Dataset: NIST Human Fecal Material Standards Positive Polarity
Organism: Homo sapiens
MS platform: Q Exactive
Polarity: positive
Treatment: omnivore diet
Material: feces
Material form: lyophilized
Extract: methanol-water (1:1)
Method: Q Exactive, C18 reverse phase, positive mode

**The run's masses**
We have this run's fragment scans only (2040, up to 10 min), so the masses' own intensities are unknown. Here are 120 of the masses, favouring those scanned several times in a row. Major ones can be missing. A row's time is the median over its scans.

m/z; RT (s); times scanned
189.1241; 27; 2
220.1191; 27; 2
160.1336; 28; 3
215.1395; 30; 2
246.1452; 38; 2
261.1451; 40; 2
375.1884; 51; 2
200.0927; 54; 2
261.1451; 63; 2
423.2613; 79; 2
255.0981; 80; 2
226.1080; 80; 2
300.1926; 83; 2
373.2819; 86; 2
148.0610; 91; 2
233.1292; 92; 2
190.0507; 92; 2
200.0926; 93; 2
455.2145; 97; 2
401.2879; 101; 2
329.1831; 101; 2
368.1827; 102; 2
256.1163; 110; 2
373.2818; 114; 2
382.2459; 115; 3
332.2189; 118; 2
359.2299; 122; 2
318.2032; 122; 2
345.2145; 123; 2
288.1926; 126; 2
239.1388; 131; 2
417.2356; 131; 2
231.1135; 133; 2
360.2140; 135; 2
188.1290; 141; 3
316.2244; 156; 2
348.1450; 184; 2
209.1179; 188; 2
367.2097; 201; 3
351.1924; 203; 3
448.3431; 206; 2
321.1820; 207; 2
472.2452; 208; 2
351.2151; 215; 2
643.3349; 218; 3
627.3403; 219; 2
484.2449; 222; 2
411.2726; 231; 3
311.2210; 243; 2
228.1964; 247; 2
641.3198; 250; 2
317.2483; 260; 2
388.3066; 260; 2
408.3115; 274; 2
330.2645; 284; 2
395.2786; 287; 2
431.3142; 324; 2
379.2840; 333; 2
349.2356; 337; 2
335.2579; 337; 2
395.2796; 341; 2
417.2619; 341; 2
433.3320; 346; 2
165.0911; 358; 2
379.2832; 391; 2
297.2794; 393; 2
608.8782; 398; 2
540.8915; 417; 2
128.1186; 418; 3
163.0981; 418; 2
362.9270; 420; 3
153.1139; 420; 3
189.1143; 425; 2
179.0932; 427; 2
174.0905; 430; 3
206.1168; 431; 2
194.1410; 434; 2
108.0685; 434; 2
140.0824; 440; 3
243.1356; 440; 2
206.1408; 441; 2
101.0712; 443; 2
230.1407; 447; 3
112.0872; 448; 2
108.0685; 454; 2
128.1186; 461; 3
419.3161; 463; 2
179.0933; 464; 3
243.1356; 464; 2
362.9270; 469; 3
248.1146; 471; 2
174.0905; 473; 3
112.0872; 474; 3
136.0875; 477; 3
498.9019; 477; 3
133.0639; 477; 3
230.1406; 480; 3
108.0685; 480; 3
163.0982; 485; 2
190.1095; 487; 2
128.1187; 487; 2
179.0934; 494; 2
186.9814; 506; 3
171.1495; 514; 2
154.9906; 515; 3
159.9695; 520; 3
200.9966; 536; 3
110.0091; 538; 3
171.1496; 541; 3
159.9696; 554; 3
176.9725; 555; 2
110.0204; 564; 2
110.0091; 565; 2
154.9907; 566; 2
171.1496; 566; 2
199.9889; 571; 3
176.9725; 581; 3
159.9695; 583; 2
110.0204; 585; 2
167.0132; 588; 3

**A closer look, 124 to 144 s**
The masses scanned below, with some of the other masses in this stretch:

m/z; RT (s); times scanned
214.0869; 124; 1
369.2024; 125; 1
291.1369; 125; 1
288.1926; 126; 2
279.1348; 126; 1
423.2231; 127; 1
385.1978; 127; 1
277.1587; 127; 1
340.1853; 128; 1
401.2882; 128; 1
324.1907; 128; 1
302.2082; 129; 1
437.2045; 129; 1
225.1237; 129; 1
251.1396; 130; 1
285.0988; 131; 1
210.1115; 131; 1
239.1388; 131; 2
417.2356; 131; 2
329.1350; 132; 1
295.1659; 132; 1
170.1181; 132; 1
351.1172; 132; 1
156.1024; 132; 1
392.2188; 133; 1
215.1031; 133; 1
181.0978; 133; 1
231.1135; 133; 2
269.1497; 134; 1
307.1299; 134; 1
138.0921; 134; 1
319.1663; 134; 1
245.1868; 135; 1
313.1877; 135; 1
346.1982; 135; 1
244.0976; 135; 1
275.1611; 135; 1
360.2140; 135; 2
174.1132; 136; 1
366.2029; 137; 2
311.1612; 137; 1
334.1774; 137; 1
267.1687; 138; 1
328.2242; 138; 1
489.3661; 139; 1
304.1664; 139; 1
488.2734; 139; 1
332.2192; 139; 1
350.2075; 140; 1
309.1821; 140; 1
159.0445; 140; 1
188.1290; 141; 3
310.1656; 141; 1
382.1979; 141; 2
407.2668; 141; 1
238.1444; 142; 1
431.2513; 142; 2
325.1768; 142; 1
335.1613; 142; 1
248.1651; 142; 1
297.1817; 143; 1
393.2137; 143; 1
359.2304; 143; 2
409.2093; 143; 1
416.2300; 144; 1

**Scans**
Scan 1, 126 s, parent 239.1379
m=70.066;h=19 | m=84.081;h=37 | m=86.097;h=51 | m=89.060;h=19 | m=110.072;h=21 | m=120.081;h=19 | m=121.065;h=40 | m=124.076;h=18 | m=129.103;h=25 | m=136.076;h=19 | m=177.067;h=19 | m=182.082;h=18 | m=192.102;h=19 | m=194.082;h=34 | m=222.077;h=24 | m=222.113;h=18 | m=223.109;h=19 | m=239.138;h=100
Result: Best ion formula, uncertain: C10H20N2NaO3+. This ion alone may not settle the call. (p = 0.60).
Fragment ions: 70.066: C4H8N+ | 84.081: C5H10N+ | 86.097: C5H12N+ | 89.060: C4H9O2+ | 120.081: C8H10N+ | 121.065: C8H9O+ | 124.076: C7H10NO+ | 129.103: C6H13N2O+ | 136.076: C8H10NO+ | 239.138: C10H20N2NaO3+ (precursor)

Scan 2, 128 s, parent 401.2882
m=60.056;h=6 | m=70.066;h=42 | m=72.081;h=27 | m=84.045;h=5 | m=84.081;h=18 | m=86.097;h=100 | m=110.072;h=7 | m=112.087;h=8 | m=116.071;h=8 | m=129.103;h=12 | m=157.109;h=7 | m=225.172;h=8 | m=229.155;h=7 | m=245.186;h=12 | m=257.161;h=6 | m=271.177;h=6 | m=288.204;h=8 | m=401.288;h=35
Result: C18H37N6O4+; most likely C18H36N6O4 as [M+H]+. No structure assigned. (p = 0.90).
Structure candidates for C18H36N6O4 [M+H]+, most likely first: leucylleucylarginine, CC(C)CC(N)C(=O)NC(CC(C)C)C(=O)NC(CCCN=C(N)N)C(=O)O 13% | leucylisoleucylarginine, CCC(C)C(NC(=O)C(N)CC(C)C)C(=O)NC(CCCN=C(N)N)C(=O)O 5% | something else 82%
Fragment ions: 70.066: C4H8N+ | 72.081: C4H10N+ | 84.045: C4H6NO+ | 84.081: C5H10N+ | 86.097: C5H12N+ | 110.072: C5H8N3+ | 112.087: C5H10N3+ | 116.071: C5H10NO2+ | 129.103: C6H13N2O+ | 157.109: C6H13N4O+ | 225.172: C11H21N4O+ | 229.155: C11H21N2O3+ | 245.186: C12H25N2O3+ | 257.161: C11H21N4O3+ | 271.177: C12H23N4O3+ | 288.204: C12H26N5O3+ | 401.288: C18H37N6O4+ (precursor)

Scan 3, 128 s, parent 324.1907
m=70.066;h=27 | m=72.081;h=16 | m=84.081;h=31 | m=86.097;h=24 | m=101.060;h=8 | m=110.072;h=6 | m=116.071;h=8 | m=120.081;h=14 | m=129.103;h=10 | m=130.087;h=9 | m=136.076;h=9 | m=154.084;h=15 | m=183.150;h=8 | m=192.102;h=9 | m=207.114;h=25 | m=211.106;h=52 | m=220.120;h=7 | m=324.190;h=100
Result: C14H27N3NaO4+; most likely C14H27N3O4 as [M+Na]+. No structure assigned. This scan alone may not settle the call. (p = 0.79).
Fragment ions: 70.066: C4H8N+ | 72.081: C4H10N+ | 84.081: C5H10N+ | 86.097: C5H12N+ | 101.060: C5H9O2+ | 110.072: C5H8N3+ | 116.071: C5H10NO2+ | 120.081: C8H10N+ | 129.103: C6H13N2O+ | 130.087: C6H12NO2+ | 136.076: C8H10NO+ | 154.084: C6H13NNaO2+ | 183.150: C10H19N2O+ | 192.102: C11H14NO2+ | 207.114: C11H15N2O2+ | 211.106: C8H16N2NaO3+ | 324.190: C14H27N3NaO4+ (precursor)

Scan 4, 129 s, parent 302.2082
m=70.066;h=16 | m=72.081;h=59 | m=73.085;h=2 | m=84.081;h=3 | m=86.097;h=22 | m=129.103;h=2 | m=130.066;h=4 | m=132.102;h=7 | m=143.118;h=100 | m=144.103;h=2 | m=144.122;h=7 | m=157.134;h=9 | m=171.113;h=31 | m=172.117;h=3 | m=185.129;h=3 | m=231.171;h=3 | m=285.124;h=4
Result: Comes out with scan 3, and the two masses fit one molecule, C14H27N3O4, as [M+Na]+ there and [M+H]+ here. The ion is then C14H28N3O4+.
Structure candidates for C14H27N3O4 [M+H]+, most likely first: Ala-Val-Ile, CCC(C)C(NC(=O)C(NC(=O)C(C)N)C(C)C)C(=O)O 18% | Ala-Val-Leu, CC(C)CC(NC(=O)C(NC(=O)C(C)N)C(C)C)C(=O)O 12% | something else 70%
Fragment ions: 70.066: C4H8N+ | 72.081: C4H10N+ | 86.097: C5H12N+ | 130.066: C9H8N+ | 132.102: C6H14NO2+ | 143.118: C7H15N2O+ | 157.134: C8H17N2O+ | 171.113: C8H15N2O2+

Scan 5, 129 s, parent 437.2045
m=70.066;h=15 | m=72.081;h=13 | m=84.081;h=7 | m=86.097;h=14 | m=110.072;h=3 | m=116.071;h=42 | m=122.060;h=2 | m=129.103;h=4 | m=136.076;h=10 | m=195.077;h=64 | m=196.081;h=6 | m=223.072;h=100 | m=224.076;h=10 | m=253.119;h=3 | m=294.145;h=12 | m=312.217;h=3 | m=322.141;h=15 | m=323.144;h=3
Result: Best ion formula, uncertain: C20H29N4O7+. (p = 0.58).
Fragment ions: 70.066: C4H8N+ | 72.081: C4H10N+ | 84.081: C5H10N+ | 86.097: C5H12N+ | 116.071: C5H10NO2+ | 129.103: C6H13N2O+ | 136.076: C8H10NO+ | 195.077: C9H11N2O3+ | 223.072: C10H11N2O4+ | 294.145: C14H20N3O4+ | 322.141: C15H20N3O5+

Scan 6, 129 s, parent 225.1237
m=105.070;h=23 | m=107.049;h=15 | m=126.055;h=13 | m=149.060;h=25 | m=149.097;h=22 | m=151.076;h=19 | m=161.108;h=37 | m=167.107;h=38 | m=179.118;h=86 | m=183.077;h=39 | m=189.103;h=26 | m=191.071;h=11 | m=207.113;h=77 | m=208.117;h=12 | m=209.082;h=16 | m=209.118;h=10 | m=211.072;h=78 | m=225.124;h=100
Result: C11H17N2O3+; most likely C11H16N2O3 as [M+H]+. No structure assigned. (p = 0.76).
Fragment ions: 105.070: C8H9+ | 107.049: C7H7O+ | 126.055: C6H8NO2+ (C5H9NO lost) | 149.060: C9H9O2+ (C2H8N2O lost) | 149.097: C10H13O+ (CH4N2O2 lost) | 151.076: C9H11O2+ (C2H6N2O lost) | 161.108: C10H13N2+ (CH2O2 + H2O lost) | 167.107: C10H15O2+ (CH2N2O lost) | 179.118: C10H15N2O+ (CH2O2 lost) | 183.077: C8H11N2O3+ (C3H6 lost) | 189.103: C11H13N2O+ (2 H2O lost) | 207.113: C11H15N2O2+ (H2O lost) | 225.124: C11H17N2O3+ (precursor)

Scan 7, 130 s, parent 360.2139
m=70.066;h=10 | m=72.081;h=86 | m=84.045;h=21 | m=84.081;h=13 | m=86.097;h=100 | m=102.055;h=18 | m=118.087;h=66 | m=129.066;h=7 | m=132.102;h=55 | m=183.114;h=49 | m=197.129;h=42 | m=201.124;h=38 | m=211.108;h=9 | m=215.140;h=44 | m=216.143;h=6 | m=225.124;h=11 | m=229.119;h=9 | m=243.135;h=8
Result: Tentatively Glu-Ile-Val, CCC(C)C(NC(=O)C(N)CCC(=O)O)C(=O)NC(C(=O)O)C(C)C or a related isomer (C16H29N3O6, [M+H]+). (p = 0.51). Likely class: Polypeptides.
Structure candidates for C16H29N3O6 [M+H]+, most likely first: Glu-Ile-Val, CCC(C)C(NC(=O)C(N)CCC(=O)O)C(=O)NC(C(=O)O)C(C)C 34% | Glu-Leu-Val, CC(C)CC(NC(=O)C(N)CCC(=O)O)C(=O)NC(C(=O)O)C(C)C 9% | something else 57%
Fragment ions: 70.066: C4H8N+ | 72.081: C4H10N+ | 84.045: C4H6NO+ | 84.081: C5H10N+ | 86.097: C5H12N+ | 102.055: C4H8NO2+ | 118.087: C5H12NO2+ | 129.066: C5H9N2O2+ | 132.102: C6H14NO2+ | 183.114: C9H15N2O2+ | 197.129: C10H17N2O2+ | 201.124: C9H17N2O3+ | 211.108: C10H15N2O3+ | 215.140: C10H19N2O3+ | 225.124: C11H17N2O3+ | 229.119: C10H17N2O4+ | 243.135: C11H19N2O4+

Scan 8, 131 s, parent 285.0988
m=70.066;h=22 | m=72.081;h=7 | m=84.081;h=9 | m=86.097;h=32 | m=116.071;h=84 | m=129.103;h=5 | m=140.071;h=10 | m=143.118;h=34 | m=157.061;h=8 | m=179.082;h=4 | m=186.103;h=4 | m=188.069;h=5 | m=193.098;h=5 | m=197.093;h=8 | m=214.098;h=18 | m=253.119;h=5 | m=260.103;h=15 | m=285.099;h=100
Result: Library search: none. No confident formula. Small ions: 157.061 C6H9N2O3+, 143.118 C7H15N2O+, 140.071 C7H10NO2+, 129.103 C6H13N2O+, 116.071 C5H10NO2+, 86.097 C5H12N+, 84.081 C5H10N+, 72.081 C4H10N+, 70.066 C4H8N+. Possible markers: 86.097 (leucine or isoleucine immonium), 70.066 (proline immonium).

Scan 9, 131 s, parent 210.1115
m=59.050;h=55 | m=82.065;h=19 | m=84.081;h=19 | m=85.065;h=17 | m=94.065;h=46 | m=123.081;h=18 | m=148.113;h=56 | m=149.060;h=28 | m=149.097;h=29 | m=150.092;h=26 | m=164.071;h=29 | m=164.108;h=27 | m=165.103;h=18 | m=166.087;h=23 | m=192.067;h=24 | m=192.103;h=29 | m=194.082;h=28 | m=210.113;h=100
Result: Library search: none. No confident formula. Small ions: 165.103 C9H13N2O+, 164.108 C10H14NO+, 150.092 C9H12NO+, 149.097 C10H13O+, 148.113 C10H14N+, 123.081 C8H11O+, 94.065 C6H8N+, 85.065 C5H9O+, 84.081 C5H10N+, 82.065 C5H8N+, 59.050 C3H7O+. Possible markers: 84.081 (lysine or pipecolate immonium).

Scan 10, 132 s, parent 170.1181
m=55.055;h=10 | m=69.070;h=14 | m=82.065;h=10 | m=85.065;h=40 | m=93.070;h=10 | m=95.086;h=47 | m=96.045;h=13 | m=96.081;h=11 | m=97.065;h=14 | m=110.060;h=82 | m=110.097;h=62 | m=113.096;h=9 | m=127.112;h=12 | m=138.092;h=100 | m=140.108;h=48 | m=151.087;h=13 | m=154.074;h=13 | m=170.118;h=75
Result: C9H16NO2+; most likely C9H15NO2 as [M+H]+. No structure assigned. (p = 0.83).
Fragment ions: 55.055: C4H7+ | 69.070: C5H9+ | 82.065: C5H8N+ (C4H8O2 lost) | 85.065: C5H9O+ (C4H7NO lost) | 93.070: C7H9+ (C2H7NO2 lost) | 95.086: C7H11+ (C2H5NO2 lost) | 96.045: C5H6NO+ (C4H10O lost) | 96.081: C6H10N+ (C3H6O2 lost) | 97.065: C6H9O+ (C3H7NO lost) | 110.060: C6H8NO+ (C3H8O lost) | 110.097: C7H12N+ (C2H4O2 lost) | 113.096: C7H13O+ (C2H3NO lost) | 127.112: C8H15O+ (HNCO lost) | 138.092: C8H12NO+ (CH4O lost) | 140.108: C8H14NO+ (CH2O lost) | 170.118: C9H16NO2+ (precursor)

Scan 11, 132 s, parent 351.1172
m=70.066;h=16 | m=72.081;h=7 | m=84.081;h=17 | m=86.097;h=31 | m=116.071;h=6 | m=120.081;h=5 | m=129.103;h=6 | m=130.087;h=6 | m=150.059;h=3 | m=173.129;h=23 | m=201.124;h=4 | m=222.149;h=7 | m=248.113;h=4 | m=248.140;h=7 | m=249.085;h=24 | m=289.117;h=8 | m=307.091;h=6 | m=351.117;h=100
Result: C14H20N2NaO7+; most likely C14H20N2O7 as [M+Na]+. No structure assigned. (p = 0.71).
Structure candidates for C14H20N2O7 [M+Na]+, most likely first: COC1=C(NC(C(=O)O)C(C)O)CC(CO)=CC1=NCC(=O)O 46% | CC=C(NC1=C(OC)C(=NCC(=O)O)CC(O)(CO)C1)C(=O)O 15% | something else 39%
Fragment ions: 70.066: C4H8N+ | 72.081: C4H10N+ | 84.081: C5H10N+ | 86.097: C5H12N+ | 116.071: C5H10NO2+ | 120.081: C8H10N+ | 129.103: C6H13N2O+ | 130.087: C6H12NO2+ | 173.129: C8H17N2O2+ | 201.124: C9H17N2O3+ | 248.113: C10H18NO6+ | 249.085: C10H14N2NaO4+ | 289.117: C13H18N2NaO4+ (CH2O3 lost) | 307.091: C12H16N2NaO6+ (C2H4O lost) | 351.117: C14H20N2NaO7+ (precursor)

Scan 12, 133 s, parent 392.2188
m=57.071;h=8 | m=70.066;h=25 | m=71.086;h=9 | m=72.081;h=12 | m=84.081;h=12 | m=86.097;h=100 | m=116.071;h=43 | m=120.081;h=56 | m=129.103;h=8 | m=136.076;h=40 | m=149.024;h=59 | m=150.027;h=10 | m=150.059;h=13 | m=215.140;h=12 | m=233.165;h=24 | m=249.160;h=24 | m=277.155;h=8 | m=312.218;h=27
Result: Tentatively Leu-Tyr-Pro, CC(C)CC(N)C(=O)NC(Cc1ccc(O)cc1)C(=O)N1CCCC1C(=O)O or a related isomer (C20H29N3O5, [M+H]+). (p = 0.52).
Fragment ions: 57.071: C4H9+ | 70.066: C4H8N+ | 71.086: C5H11+ | 72.081: C4H10N+ | 84.081: C5H10N+ | 86.097: C5H12N+ | 116.071: C5H10NO2+ | 120.081: C8H10N+ | 129.103: C6H13N2O+ | 136.076: C8H10NO+ | 149.024: C8H5O3+ | 215.140: C10H19N2O3+ | 233.165: C14H21N2O+ | 249.160: C14H21N2O2+ | 277.155: C15H21N2O3+

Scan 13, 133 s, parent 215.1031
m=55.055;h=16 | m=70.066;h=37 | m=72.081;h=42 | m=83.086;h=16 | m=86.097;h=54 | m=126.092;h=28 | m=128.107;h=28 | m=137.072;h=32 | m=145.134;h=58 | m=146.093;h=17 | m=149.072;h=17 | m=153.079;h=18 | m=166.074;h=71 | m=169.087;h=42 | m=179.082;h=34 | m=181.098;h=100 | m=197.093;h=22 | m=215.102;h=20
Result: C9H15N2O4+; most likely C9H14N2O4 as [M+H]+. No structure assigned. (p = 0.92).
Fragment ions: 55.055: C4H7+ | 70.066: C4H8N+ | 72.081: C4H10N+ | 83.086: C6H11+ | 86.097: C5H12N+ | 126.092: C7H12NO+ (C2H3NO3 lost) | 128.107: C7H14NO+ (C2HNO3 lost) | 137.072: C7H9N2O+ (C2H6O3 lost) | 149.072: C8H9N2O+ | 153.079: C8H11NO2+• | 166.074: C8H10N2O2+• | 179.082: C9H11N2O2+ (2 H2O lost) | 197.093: C9H13N2O3+ (H2O lost) | 215.102: C9H15N2O4+ (precursor)

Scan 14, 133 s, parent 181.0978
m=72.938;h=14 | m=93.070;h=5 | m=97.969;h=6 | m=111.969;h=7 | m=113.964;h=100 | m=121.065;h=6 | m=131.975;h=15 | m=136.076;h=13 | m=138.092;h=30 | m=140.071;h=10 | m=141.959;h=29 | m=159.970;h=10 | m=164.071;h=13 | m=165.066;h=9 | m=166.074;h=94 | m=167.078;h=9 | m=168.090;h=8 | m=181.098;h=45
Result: Ion formula C9H13N2O2+; adduct and structure open. This scan alone may not settle the call.

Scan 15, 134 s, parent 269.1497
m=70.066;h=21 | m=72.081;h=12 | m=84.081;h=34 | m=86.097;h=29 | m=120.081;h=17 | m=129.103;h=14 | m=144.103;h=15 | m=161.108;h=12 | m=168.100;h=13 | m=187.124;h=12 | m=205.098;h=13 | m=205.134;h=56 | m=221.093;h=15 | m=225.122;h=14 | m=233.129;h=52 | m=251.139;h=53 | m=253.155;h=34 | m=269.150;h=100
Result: Ion formula C13H21N2O4+; adduct and structure open. This scan alone may not settle the call. (p = 0.94).
Structure candidates for C13H20N2O4 [M+H]+, most likely first: Cc1ncc(CO)c(CNC(C(=O)O)C(C)C)c1O 19% | something else 81%
Fragment ions: 70.066: C4H8N+ | 72.081: C4H10N+ | 84.081: C5H10N+ | 86.097: C5H12N+ | 120.081: C8H10N+ | 129.103: C6H13N2O+ | 144.103: C7H14NO2+ | 161.108: C10H13N2+ | 187.124: C12H15N2+ | 205.098: C11H13N2O2+ | 205.134: C12H17N2O+ (CH2O2 + H2O lost) | 221.093: C11H13N2O3+ | 233.129: C13H17N2O2+ (2 H2O lost) | 251.139: C13H19N2O3+ (H2O lost) | 269.150: C13H21N2O4+ (precursor)

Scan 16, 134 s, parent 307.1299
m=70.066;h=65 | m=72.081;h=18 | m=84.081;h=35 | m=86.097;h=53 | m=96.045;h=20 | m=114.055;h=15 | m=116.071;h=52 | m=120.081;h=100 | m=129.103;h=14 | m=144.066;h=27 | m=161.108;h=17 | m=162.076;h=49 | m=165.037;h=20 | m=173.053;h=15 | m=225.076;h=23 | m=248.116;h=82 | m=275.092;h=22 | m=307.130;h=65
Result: Best ion formula, uncertain: C15H19N2O5+. This ion alone may not settle the call. (p = 0.68).
Fragment ions: 70.066: C4H8N+ | 72.081: C4H10N+ | 84.081: C5H10N+ | 86.097: C5H12N+ | 96.045: C5H6NO+ | 114.055: C5H8NO2+ | 116.071: C5H10NO2+ | 120.081: C8H10N+ | 129.103: C6H13N2O+ | 144.066: C6H10NO3+ | 161.108: C10H13N2+ | 162.076: C6H12NO4+ | 225.076: C11H13O5+ (C4H6N2 lost) | 248.116: C13H16N2O3+• | 307.130: C15H19N2O5+ (precursor)

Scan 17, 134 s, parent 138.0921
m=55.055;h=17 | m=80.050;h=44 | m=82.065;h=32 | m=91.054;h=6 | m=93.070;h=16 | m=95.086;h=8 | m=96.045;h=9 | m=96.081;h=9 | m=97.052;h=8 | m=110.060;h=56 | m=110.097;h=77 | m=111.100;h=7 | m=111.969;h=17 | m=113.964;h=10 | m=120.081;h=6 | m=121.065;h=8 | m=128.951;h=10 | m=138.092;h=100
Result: Best ion formula, uncertain: C8H12NO+. (p = 0.85).
Fragment ions: 55.055: C4H7+ (C4H5NO lost) | 80.050: C5H6N+ (C3H6O lost) | 82.065: C5H8N+ (C3H4O lost) | 91.054: C7H7+ (CH5NO lost) | 93.070: C7H9+ (CH3NO lost) | 95.086: C7H11+ (HNCO lost) | 96.045: C5H6NO+ (C3H6 lost) | 96.081: C6H10N+ (C2H2O lost) | 110.060: C6H8NO+ (C2H4 lost) | 110.097: C7H12N+ (CO lost) | 120.081: C8H10N+ (H2O lost) | 121.065: C8H9O+ (NH3 lost) | 138.092: C8H12NO+ (precursor)

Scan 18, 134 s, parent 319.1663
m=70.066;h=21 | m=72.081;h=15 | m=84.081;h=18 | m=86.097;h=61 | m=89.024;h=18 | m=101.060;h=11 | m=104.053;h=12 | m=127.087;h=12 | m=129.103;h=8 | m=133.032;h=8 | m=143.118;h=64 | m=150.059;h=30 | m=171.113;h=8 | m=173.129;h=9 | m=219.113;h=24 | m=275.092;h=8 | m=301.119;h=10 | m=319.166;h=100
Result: Best ion formula, uncertain: C17H23N2O4+. The call may need more than this one scan. (p = 0.59).
Fragment ions: 70.066: C4H8N+ | 72.081: C4H10N+ | 84.081: C5H10N+ | 86.097: C5H12N+ | 89.024: C3H5O3+ | 101.060: C5H9O2+ | 127.087: C6H11N2O+ | 129.103: C6H13N2O+ | 143.118: C7H15N2O+ | 171.113: C8H15N2O2+ | 173.129: C8H17N2O2+ | 219.113: C12H15N2O2+ | 319.166: C17H23N2O4+ (precursor)

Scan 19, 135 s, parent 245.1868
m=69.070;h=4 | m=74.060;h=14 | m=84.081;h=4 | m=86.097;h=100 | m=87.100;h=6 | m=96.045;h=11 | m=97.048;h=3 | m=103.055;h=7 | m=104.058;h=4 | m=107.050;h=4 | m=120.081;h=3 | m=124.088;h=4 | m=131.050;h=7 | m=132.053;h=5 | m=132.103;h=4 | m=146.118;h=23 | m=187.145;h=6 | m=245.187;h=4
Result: Tentative: H-Leu-Ile-OH (C12H24N2O3, [M+H]+), CCC(C)C(NC(=O)C(N)CC(C)C)C(=O)O, or a close isomer.
Fragment ions: 69.070: C5H9+ | 74.060: C3H8NO+ | 84.081: C5H10N+ | 86.097: C5H12N+ | 120.081: C8H10N+ | 132.103: C6H14NO2+ | 146.118: C7H16NO2+ (C5H9NO lost) | 245.187: C12H25N2O3+ (precursor)

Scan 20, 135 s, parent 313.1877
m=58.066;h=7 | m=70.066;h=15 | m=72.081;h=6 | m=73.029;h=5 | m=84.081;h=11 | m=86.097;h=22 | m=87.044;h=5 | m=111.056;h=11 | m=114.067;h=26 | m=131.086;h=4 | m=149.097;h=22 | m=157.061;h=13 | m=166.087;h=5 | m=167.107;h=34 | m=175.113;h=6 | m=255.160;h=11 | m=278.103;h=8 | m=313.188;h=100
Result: Best ion formula, uncertain: C14H25N4O4+. The call may need more than this one scan. (p = 0.75).
Structure candidates for C14H24N4O4 [M+H]+, most likely first: CC(N)C(=O)NCC(=O)N1CCCC1C(=O)N1CCOCC1 (in silico) 10% | something else 90%
Fragment ions: 58.066: C3H8N+ | 70.066: C4H8N+ | 72.081: C4H10N+ | 73.029: C3H5O2+ | 84.081: C5H10N+ | 86.097: C5H12N+ | 87.044: C4H7O2+ | 111.056: C5H7N2O+ | 114.067: C4H8N3O+ | 131.086: C10H11+ | 149.097: C10H13O+ | 157.061: C6H9N2O3+ | 166.087: C9H12NO2+ | 167.107: C10H15O2+ | 175.113: C12H15O+ | 313.188: C14H25N4O4+ (precursor)

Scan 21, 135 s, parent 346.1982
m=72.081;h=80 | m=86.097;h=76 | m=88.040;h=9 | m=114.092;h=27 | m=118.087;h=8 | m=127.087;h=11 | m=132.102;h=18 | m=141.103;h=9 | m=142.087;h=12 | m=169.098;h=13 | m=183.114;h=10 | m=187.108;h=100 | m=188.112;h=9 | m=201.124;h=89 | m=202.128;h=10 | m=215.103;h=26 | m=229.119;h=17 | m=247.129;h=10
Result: C15H28N3O6+; most likely C15H27N3O6 as [M+H]+. No structure assigned. (p = 0.98).
Structure candidates for C15H27N3O6 [M+H]+, most likely first: Val-Asp-Ile, CCC(C)C(NC(=O)C(CC(=O)O)NC(=O)C(N)C(C)C)C(=O)O 9% | Val-Asp-Leu, CC(C)CC(NC(=O)C(CC(=O)O)NC(=O)C(N)C(C)C)C(=O)O 7% | something else 84%
Fragment ions: 72.081: C4H10N+ | 86.097: C5H12N+ | 88.040: C3H6NO2+ | 114.092: C6H12NO+ | 118.087: C5H12NO2+ | 127.087: C6H11N2O+ | 132.102: C6H14NO2+ | 141.103: C7H13N2O+ | 142.087: C7H12NO2+ | 169.098: C8H13N2O2+ | 183.114: C9H15N2O2+ | 187.108: C8H15N2O3+ | 201.124: C9H17N2O3+ | 215.103: C9H15N2O4+ | 229.119: C10H17N2O4+ | 247.129: C10H19N2O5+ (C5H9NO lost)

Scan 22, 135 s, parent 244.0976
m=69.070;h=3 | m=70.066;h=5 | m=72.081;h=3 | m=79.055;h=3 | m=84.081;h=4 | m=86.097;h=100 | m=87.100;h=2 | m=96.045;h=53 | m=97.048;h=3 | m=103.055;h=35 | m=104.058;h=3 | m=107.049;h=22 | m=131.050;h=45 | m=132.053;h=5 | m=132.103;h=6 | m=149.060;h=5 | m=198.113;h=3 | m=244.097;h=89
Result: Best ion formula, uncertain: C14H14NO3+. (p = 0.56).
Structure candidates for C14H14NO3 [M]+, most likely first: 2-(3-hydroxypyridin-1-ium-1-yl)-3-phenylpropanoate, O=C(O)C(Cc1ccccc1)[n+]1cccc(O)c1 46% | something else 54%
Fragment ions: 70.066: C4H8N+ | 96.045: C5H6NO+ | 103.055: C8H7+ | 107.049: C7H7O+ | 131.050: C9H7O+ | 149.060: C9H9O2+ (C5H5NO lost) | 244.097: C14H14NO3+ (precursor)

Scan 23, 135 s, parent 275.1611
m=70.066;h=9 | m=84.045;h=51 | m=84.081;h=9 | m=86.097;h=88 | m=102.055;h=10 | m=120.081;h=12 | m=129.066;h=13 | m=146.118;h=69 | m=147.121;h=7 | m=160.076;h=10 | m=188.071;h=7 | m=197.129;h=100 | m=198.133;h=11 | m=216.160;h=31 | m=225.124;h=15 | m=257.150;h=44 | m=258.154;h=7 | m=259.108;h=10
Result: C12H23N2O5+; most likely C12H22N2O5 as [M+H]+. No structure assigned. (p = 0.99). Likely class: Carboxylic acids and derivatives.
Structure candidates for C12H22N2O5 [M+H]+, most likely first: COC(=O)C(CC(C)C)NC(=O)C(N)CCC(=O)O (in silico) 18% | something else 82%
Fragment ions: 70.066: C4H8N+ | 84.045: C4H6NO+ | 84.081: C5H10N+ | 86.097: C5H12N+ | 102.055: C4H8NO2+ | 120.081: C8H10N+ | 129.066: C5H9N2O2+ | 146.118: C7H16NO2+ | 160.076: C10H10NO+ | 197.129: C10H17N2O2+ (C2H6O3 lost) | 216.160: C11H22NO3+ (CHNO2 lost) | 225.124: C11H17N2O3+ | 257.150: C12H21N2O4+ (H2O lost)

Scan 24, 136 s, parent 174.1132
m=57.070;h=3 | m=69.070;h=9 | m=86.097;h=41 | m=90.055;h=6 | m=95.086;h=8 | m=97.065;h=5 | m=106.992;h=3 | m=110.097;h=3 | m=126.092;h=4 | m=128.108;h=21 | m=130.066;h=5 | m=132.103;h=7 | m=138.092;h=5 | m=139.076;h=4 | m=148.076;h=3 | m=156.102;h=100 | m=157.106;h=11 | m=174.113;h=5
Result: C8H16NO3+; most likely C8H15NO3 as [M+H]+. No structure assigned. (p = 0.96).
Structure candidates for C8H15NO3 [M+H]+, most likely first: N-acetyl-l-leucine, CC(=O)NC(CC(C)C)C(=O)O 8% | acetyl (2S,3S)-2-amino-3-methylpentanoate, CCC(C)C(N)C(=O)OC(C)=O 4% | N-Acetyl-allo-isoleucine, CCC(C)C(NC(C)=O)C(=O)O 4% | N-acetyl-d-norleucine, CCCCC(NC(C)=O)C(=O)O 3% | something else 81%
Fragment ions: 69.070: C5H9+ | 86.097: C5H12N+ (C3H4O3 lost) | 90.055: C3H8NO2+ (C5H8O lost) | 95.086: C7H11+ (CH5NO3 lost) | 97.065: C6H9O+ (C2H7NO2 lost) | 128.108: C7H14NO+ (CH2O2 lost) | 132.103: C6H14NO2+ (C2H2O lost) | 138.092: C8H12NO+ (2 H2O lost) | 156.102: C8H14NO2+ (H2O lost) | 174.113: C8H16NO3+ (precursor)

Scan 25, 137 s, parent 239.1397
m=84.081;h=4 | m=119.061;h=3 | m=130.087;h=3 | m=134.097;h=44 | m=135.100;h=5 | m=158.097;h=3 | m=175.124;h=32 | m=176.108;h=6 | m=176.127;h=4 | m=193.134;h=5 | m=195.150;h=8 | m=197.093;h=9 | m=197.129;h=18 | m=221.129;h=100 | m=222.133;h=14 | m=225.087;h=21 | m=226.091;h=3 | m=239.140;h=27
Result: Ion formula C12H19N2O3+; adduct and structure open. (p = 0.99).
Fragment ions: 84.081: C5H10N+ | 134.097: C9H12N+ | 175.124: C11H15N2+ (CH2O2 + H2O lost) | 176.108: C11H14NO+ (CH5NO2 lost) | 193.134: C11H17N2O+ (CH2O2 lost) | 195.150: C11H19N2O+ (CO2 lost) | 197.093: C9H13N2O3+ (C3H6 lost) | 197.129: C10H17N2O2+ (C2H2O lost) | 221.129: C12H17N2O2+ (H2O lost) | 239.140: C12H19N2O3+ (precursor)

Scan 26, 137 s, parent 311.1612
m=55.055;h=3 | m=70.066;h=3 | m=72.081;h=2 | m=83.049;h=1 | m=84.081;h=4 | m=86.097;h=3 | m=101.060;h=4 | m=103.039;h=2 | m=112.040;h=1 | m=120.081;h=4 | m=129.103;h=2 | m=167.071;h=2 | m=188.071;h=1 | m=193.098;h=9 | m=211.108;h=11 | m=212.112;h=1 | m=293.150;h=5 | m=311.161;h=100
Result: C15H23N2O5+ fits the precursor's mass; [M+H]+ of C15H22N2O5. Structure not assigned.
Fragment ions: 55.055: C4H7+ | 70.066: C4H8N+ | 72.081: C4H10N+ | 83.049: C5H7O+ | 84.081: C5H10N+ | 86.097: C5H12N+ | 101.060: C5H9O2+ | 103.039: C4H7O3+ | 112.040: C5H6NO2+ | 120.081: C8H10N+ | 129.103: C6H13N2O+ | 167.071: C9H11O3+ | 193.098: C10H13N2O2+ | 211.108: C10H15N2O3+ | 293.150: C15H21N2O4+ (H2O lost) | 311.161: C15H23N2O5+ (precursor)

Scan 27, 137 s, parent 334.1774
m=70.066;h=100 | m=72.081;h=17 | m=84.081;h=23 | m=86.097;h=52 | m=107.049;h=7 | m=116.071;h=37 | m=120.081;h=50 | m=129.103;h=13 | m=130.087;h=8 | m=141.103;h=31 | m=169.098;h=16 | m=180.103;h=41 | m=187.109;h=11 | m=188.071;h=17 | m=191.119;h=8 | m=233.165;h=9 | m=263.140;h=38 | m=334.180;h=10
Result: Tentatively Ala-Phe-Pro, CC(N)C(=O)NC(Cc1ccccc1)C(=O)N1CCCC1C(=O)O or a related isomer (C17H23N3O4, [M+H]+). (p = 0.51).
Structure candidates for C17H23N3O4 [M+H]+, most likely first: Ala-Phe-Pro, CC(N)C(=O)NC(Cc1ccccc1)C(=O)N1CCCC1C(=O)O 20% | Ala-Pro-Phe, CC(N)C(=O)N1CCCC1C(=O)NC(Cc1ccccc1)C(=O)O 5% | something else 75%
Fragment ions: 70.066: C4H8N+ | 72.081: C4H10N+ | 84.081: C5H10N+ | 86.097: C5H12N+ | 107.049: C7H7O+ | 116.071: C5H10NO2+ | 120.081: C8H10N+ | 129.103: C6H13N2O+ | 130.087: C6H12NO2+ | 141.103: C7H13N2O+ | 169.098: C8H13N2O2+ | 180.103: C10H14NO2+ | 187.109: C8H15N2O3+ | 188.071: C11H10NO2+ | 191.119: C11H15N2O+ | 233.165: C14H21N2O+ | 263.140: C14H19N2O3+ (C3H5NO lost) | 334.180: C17H24N3O4+ (precursor)

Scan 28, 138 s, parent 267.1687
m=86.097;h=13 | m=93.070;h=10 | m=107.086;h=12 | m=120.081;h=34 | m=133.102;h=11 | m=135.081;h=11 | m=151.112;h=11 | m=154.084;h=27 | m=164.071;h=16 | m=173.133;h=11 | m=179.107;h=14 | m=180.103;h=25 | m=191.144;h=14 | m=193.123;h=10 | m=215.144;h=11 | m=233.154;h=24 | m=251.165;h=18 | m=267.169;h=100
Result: Comes out with scan 19, and the two masses fit one molecule, C12H24N2O3, as [M+H]+ there and [M+Na]+ here. The ion is then C12H24N2NaO3+.
Structure candidates for C12H24N2O3 [M+Na]+, most likely first: Leucylleucine, CC(C)CC(N)C(=O)NC(CC(C)C)C(=O)O 11% | H-Ile-Leu-OH, CCC(C)C(N)C(=O)NC(CC(C)C)C(=O)O 8% | Isoleucylisoleucine, CCC(C)C(N)C(=O)NC(C(=O)O)C(C)CC 5% | H-Leu-Ile-OH, CCC(C)C(NC(=O)C(N)CC(C)C)C(=O)O 3% | something else 73%
Fragment ions: 86.097: C5H12N+ | 93.070: C7H9+ | 107.086: C8H11+ | 120.081: C8H10N+ | 133.102: C10H13+ | 135.081: C9H11O+ | 151.112: C10H15O+ | 154.084: C6H13NNaO2+ | 179.107: C11H15O2+ | 180.103: C10H14NO2+ | 193.123: C12H17O2+ | 267.169: C12H24N2NaO3+ (precursor)

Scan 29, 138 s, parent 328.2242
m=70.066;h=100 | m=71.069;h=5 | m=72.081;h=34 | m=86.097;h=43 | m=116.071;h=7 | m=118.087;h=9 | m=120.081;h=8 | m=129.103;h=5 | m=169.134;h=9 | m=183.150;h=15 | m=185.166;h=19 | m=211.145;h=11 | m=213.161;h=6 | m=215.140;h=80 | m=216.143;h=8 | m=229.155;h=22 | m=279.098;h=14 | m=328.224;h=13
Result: C16H30N3O4+; most likely C16H29N3O4 as [M+H]+. No structure assigned. (p = 0.99).
Structure candidates for C16H29N3O4 [M+H]+, most likely first: Ile-Pro-Val, CCC(C)C(N)C(=O)N1CCCC1C(=O)NC(C(=O)O)C(C)C 28% | Leu-Pro-Val, CC(C)CC(N)C(=O)N1CCCC1C(=O)NC(C(=O)O)C(C)C 10% | CCC(C)C(NC(=O)C1CCCN1C(=O)C(N)C(C)C)C(=O)O 3% | something else 59%
Fragment ions: 70.066: C4H8N+ | 72.081: C4H10N+ | 86.097: C5H12N+ | 116.071: C5H10NO2+ | 118.087: C5H12NO2+ | 120.081: C8H10N+ | 129.103: C6H13N2O+ | 169.134: C9H17N2O+ | 183.150: C10H19N2O+ | 185.166: C10H21N2O+ | 211.145: C11H19N2O2+ | 213.161: C11H21N2O2+ | 215.140: C10H19N2O3+ | 229.155: C11H21N2O3+ (C5H9NO lost) | 328.224: C16H30N3O4+ (precursor)

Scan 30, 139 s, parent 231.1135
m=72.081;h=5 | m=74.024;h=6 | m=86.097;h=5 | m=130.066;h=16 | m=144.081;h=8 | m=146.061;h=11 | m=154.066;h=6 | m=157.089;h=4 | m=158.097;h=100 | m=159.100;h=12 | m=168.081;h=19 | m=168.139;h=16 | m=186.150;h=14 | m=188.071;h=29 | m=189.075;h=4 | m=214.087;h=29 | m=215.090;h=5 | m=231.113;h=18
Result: Level 2: Tetrahydroharman-3-carboxylic acid | C13H14N2O2 | [M+H]+ | CC1NC(C(=O)O)Cc2c1[nH]c1ccccc21.
Fragment ions: 74.024: C2H4NO2+ | 130.066: C9H8N+ indolylmethyl (quinolinium) | 144.081: C10H10N+ (C3H5NO2 lost) | 146.061: C9H8NO+ (C4H7NO lost) | 154.066: C11H8N+ (C2H7NO2 lost) | 158.097: C11H12N+ (C2H3NO2 lost) | 168.081: C12H10N+ (CH5NO2 lost) | 188.071: C11H10NO2+ (C2H5N lost) | 214.087: C13H12NO2+ (NH3 lost) | 231.113: C13H15N2O2+ (precursor)

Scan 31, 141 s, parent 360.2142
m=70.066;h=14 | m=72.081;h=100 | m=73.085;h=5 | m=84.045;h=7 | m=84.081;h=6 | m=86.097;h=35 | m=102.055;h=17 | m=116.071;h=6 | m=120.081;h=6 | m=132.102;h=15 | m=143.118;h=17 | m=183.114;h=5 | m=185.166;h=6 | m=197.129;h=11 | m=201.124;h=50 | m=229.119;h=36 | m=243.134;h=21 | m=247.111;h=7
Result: C16H30N3O6+; most likely C16H29N3O6 as [M+H]+. No structure assigned. (p = 0.98).
Structure candidates for C16H29N3O6 [M+H]+, most likely first: Val-Glu-Ile, CCC(C)C(NC(=O)C(CCC(=O)O)NC(=O)C(N)C(C)C)C(=O)O 7% | Glu-Val-Ile, CCC(C)C(NC(=O)C(NC(=O)C(N)CCC(=O)O)C(C)C)C(=O)O 3% | something else 90%
Fragment ions: 70.066: C4H8N+ | 72.081: C4H10N+ | 84.045: C4H6NO+ | 84.081: C5H10N+ | 86.097: C5H12N+ | 102.055: C4H8NO2+ | 116.071: C5H10NO2+ | 120.081: C8H10N+ | 132.102: C6H14NO2+ | 143.118: C7H15N2O+ | 183.114: C9H15N2O2+ | 185.166: C10H21N2O+ | 197.129: C10H17N2O2+ | 201.124: C9H17N2O3+ | 229.119: C10H17N2O4+ | 243.134: C11H19N2O4+

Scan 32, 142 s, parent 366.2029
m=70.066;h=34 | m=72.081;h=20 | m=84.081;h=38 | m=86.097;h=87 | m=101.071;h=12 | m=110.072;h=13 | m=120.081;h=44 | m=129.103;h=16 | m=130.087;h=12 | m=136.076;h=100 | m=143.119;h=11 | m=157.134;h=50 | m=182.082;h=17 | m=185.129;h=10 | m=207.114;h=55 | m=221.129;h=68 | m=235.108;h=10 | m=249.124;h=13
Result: Tentatively Ala-Tyr-Ile, CCC(C)C(NC(=O)C(Cc1ccc(O)cc1)NC(=O)C(C)N)C(=O)O or a related isomer (C18H27N3O5, [M+H]+). (p = 0.52).
Fragment ions: 70.066: C4H8N+ | 72.081: C4H10N+ | 84.081: C5H10N+ | 86.097: C5H12N+ | 101.071: C4H9N2O+ | 110.072: C5H8N3+ | 120.081: C8H10N+ | 129.103: C6H13N2O+ | 130.087: C6H12NO2+ | 136.076: C8H10NO+ | 143.119: C7H15N2O+ | 157.134: C8H17N2O+ | 182.082: C9H12NO3+ | 185.129: C9H17N2O2+ | 207.114: C11H15N2O2+ | 221.129: C12H17N2O2+ | 235.108: C12H15N2O3+ | 249.124: C13H17N2O3+

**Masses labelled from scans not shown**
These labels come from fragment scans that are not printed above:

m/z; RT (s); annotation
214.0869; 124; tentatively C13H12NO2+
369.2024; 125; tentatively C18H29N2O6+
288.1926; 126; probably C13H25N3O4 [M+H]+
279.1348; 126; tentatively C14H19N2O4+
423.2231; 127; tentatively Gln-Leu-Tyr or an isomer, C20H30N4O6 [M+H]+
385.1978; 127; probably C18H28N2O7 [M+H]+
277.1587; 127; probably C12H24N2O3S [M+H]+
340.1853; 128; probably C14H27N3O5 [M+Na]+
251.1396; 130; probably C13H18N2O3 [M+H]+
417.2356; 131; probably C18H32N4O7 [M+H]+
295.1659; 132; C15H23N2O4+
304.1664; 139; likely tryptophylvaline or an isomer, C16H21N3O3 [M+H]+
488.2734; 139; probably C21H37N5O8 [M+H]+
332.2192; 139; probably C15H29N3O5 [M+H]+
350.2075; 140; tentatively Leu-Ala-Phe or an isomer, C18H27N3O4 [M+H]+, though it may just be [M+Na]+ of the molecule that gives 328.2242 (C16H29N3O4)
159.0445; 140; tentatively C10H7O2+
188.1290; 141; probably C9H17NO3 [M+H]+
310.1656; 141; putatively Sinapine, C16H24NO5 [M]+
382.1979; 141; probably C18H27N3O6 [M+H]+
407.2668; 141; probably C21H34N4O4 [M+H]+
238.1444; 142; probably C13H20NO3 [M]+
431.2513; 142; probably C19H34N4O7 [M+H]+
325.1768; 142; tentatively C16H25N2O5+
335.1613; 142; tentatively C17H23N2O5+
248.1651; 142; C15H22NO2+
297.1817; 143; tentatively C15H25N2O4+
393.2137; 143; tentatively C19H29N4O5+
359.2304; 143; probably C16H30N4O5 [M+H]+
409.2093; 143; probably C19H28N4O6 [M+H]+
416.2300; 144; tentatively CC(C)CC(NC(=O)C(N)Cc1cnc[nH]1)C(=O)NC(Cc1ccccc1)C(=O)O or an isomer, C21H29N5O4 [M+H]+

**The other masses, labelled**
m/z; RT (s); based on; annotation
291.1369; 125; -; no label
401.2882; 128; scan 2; probably C18H36N6O4 [M+H]+
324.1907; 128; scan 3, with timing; probably [M+Na]+ of the molecule that gives 302.2082 (C14H27N3O4)
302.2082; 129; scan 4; probably C14H27N3O4 [M+H]+
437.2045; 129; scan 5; tentatively C20H29N4O7+
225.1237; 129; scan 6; probably C11H16N2O3 [M+H]+
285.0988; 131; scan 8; no label
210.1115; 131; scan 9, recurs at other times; no label (perhaps background, or a peak's tail)
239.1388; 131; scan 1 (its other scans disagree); tentatively C10H20N2NaO3+
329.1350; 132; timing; probably [M+H]+ of the molecule that gives 351.1172 (C14H20N2O7)
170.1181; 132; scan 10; probably C9H15NO2 [M+H]+
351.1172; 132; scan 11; probably C14H20N2O7 [M+Na]+
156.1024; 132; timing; probably [M+H-H2O]+ of the molecule that gives 174.1132 (C8H15NO3)
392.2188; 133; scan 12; tentatively Leu-Tyr-Pro or an isomer, C20H29N3O5 [M+H]+
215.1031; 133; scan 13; probably C9H14N2O4 [M+H]+
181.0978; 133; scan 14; probably C9H13N2O2+
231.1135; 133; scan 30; putatively Tetrahydroharman-3-carboxylic acid, C13H14N2O2 [M+H]+
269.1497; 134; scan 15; probably C13H21N2O4+
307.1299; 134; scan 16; tentatively C15H19N2O5+
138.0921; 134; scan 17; tentatively C8H12NO+
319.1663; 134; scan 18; tentatively C17H23N2O4+
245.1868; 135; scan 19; tentatively H-Leu-Ile-OH or an isomer, C12H24N2O3 [M+H]+
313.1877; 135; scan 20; tentatively C14H25N4O4+
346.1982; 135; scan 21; probably C15H27N3O6 [M+H]+
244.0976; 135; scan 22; tentatively C14H14NO3+
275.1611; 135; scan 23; probably C12H22N2O5 [M+H]+
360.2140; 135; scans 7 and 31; tentatively Glu-Ile-Val or an isomer, C16H29N3O6 [M+H]+
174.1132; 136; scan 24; probably C8H15NO3 [M+H]+
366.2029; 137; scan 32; tentatively Ala-Tyr-Ile or an isomer, C18H27N3O5 [M+H]+
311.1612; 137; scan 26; probably C15H22N2O5 [M+H]+
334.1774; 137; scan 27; tentatively Ala-Phe-Pro or an isomer, C17H23N3O4 [M+H]+
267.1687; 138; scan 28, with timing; probably [M+Na]+ of the molecule that gives 245.1868 (tentatively H-Leu-Ile-OH or an isomer)
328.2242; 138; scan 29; probably C16H29N3O4 [M+H]+
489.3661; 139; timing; probably [2M+H]+ of the molecule that gives 245.1868 (tentatively H-Leu-Ile-OH or an isomer)
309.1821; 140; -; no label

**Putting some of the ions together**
- At 129 s, 2 masses probably come from one molecule, C14H27N3O4: 302.2082 [M+H]+ and 324.1907 [M+Na]+.
- At 132 s, 2 masses probably come from one molecule, C14H20N2O7: 351.1172 [M+Na]+ and 329.1350 [M+H]+.
- At 135 s, 3 masses probably come from one molecule, tentatively H-Leu-Ile-OH or an isomer (C12H24N2O3): 245.1868 [M+H]+, 267.1687 [M+Na]+ and 489.3661 [2M+H]+.
- At 136 s, 2 masses probably come from one molecule, C8H15NO3: 174.1132 [M+H]+ and 156.1024 [M+H-H2O]+.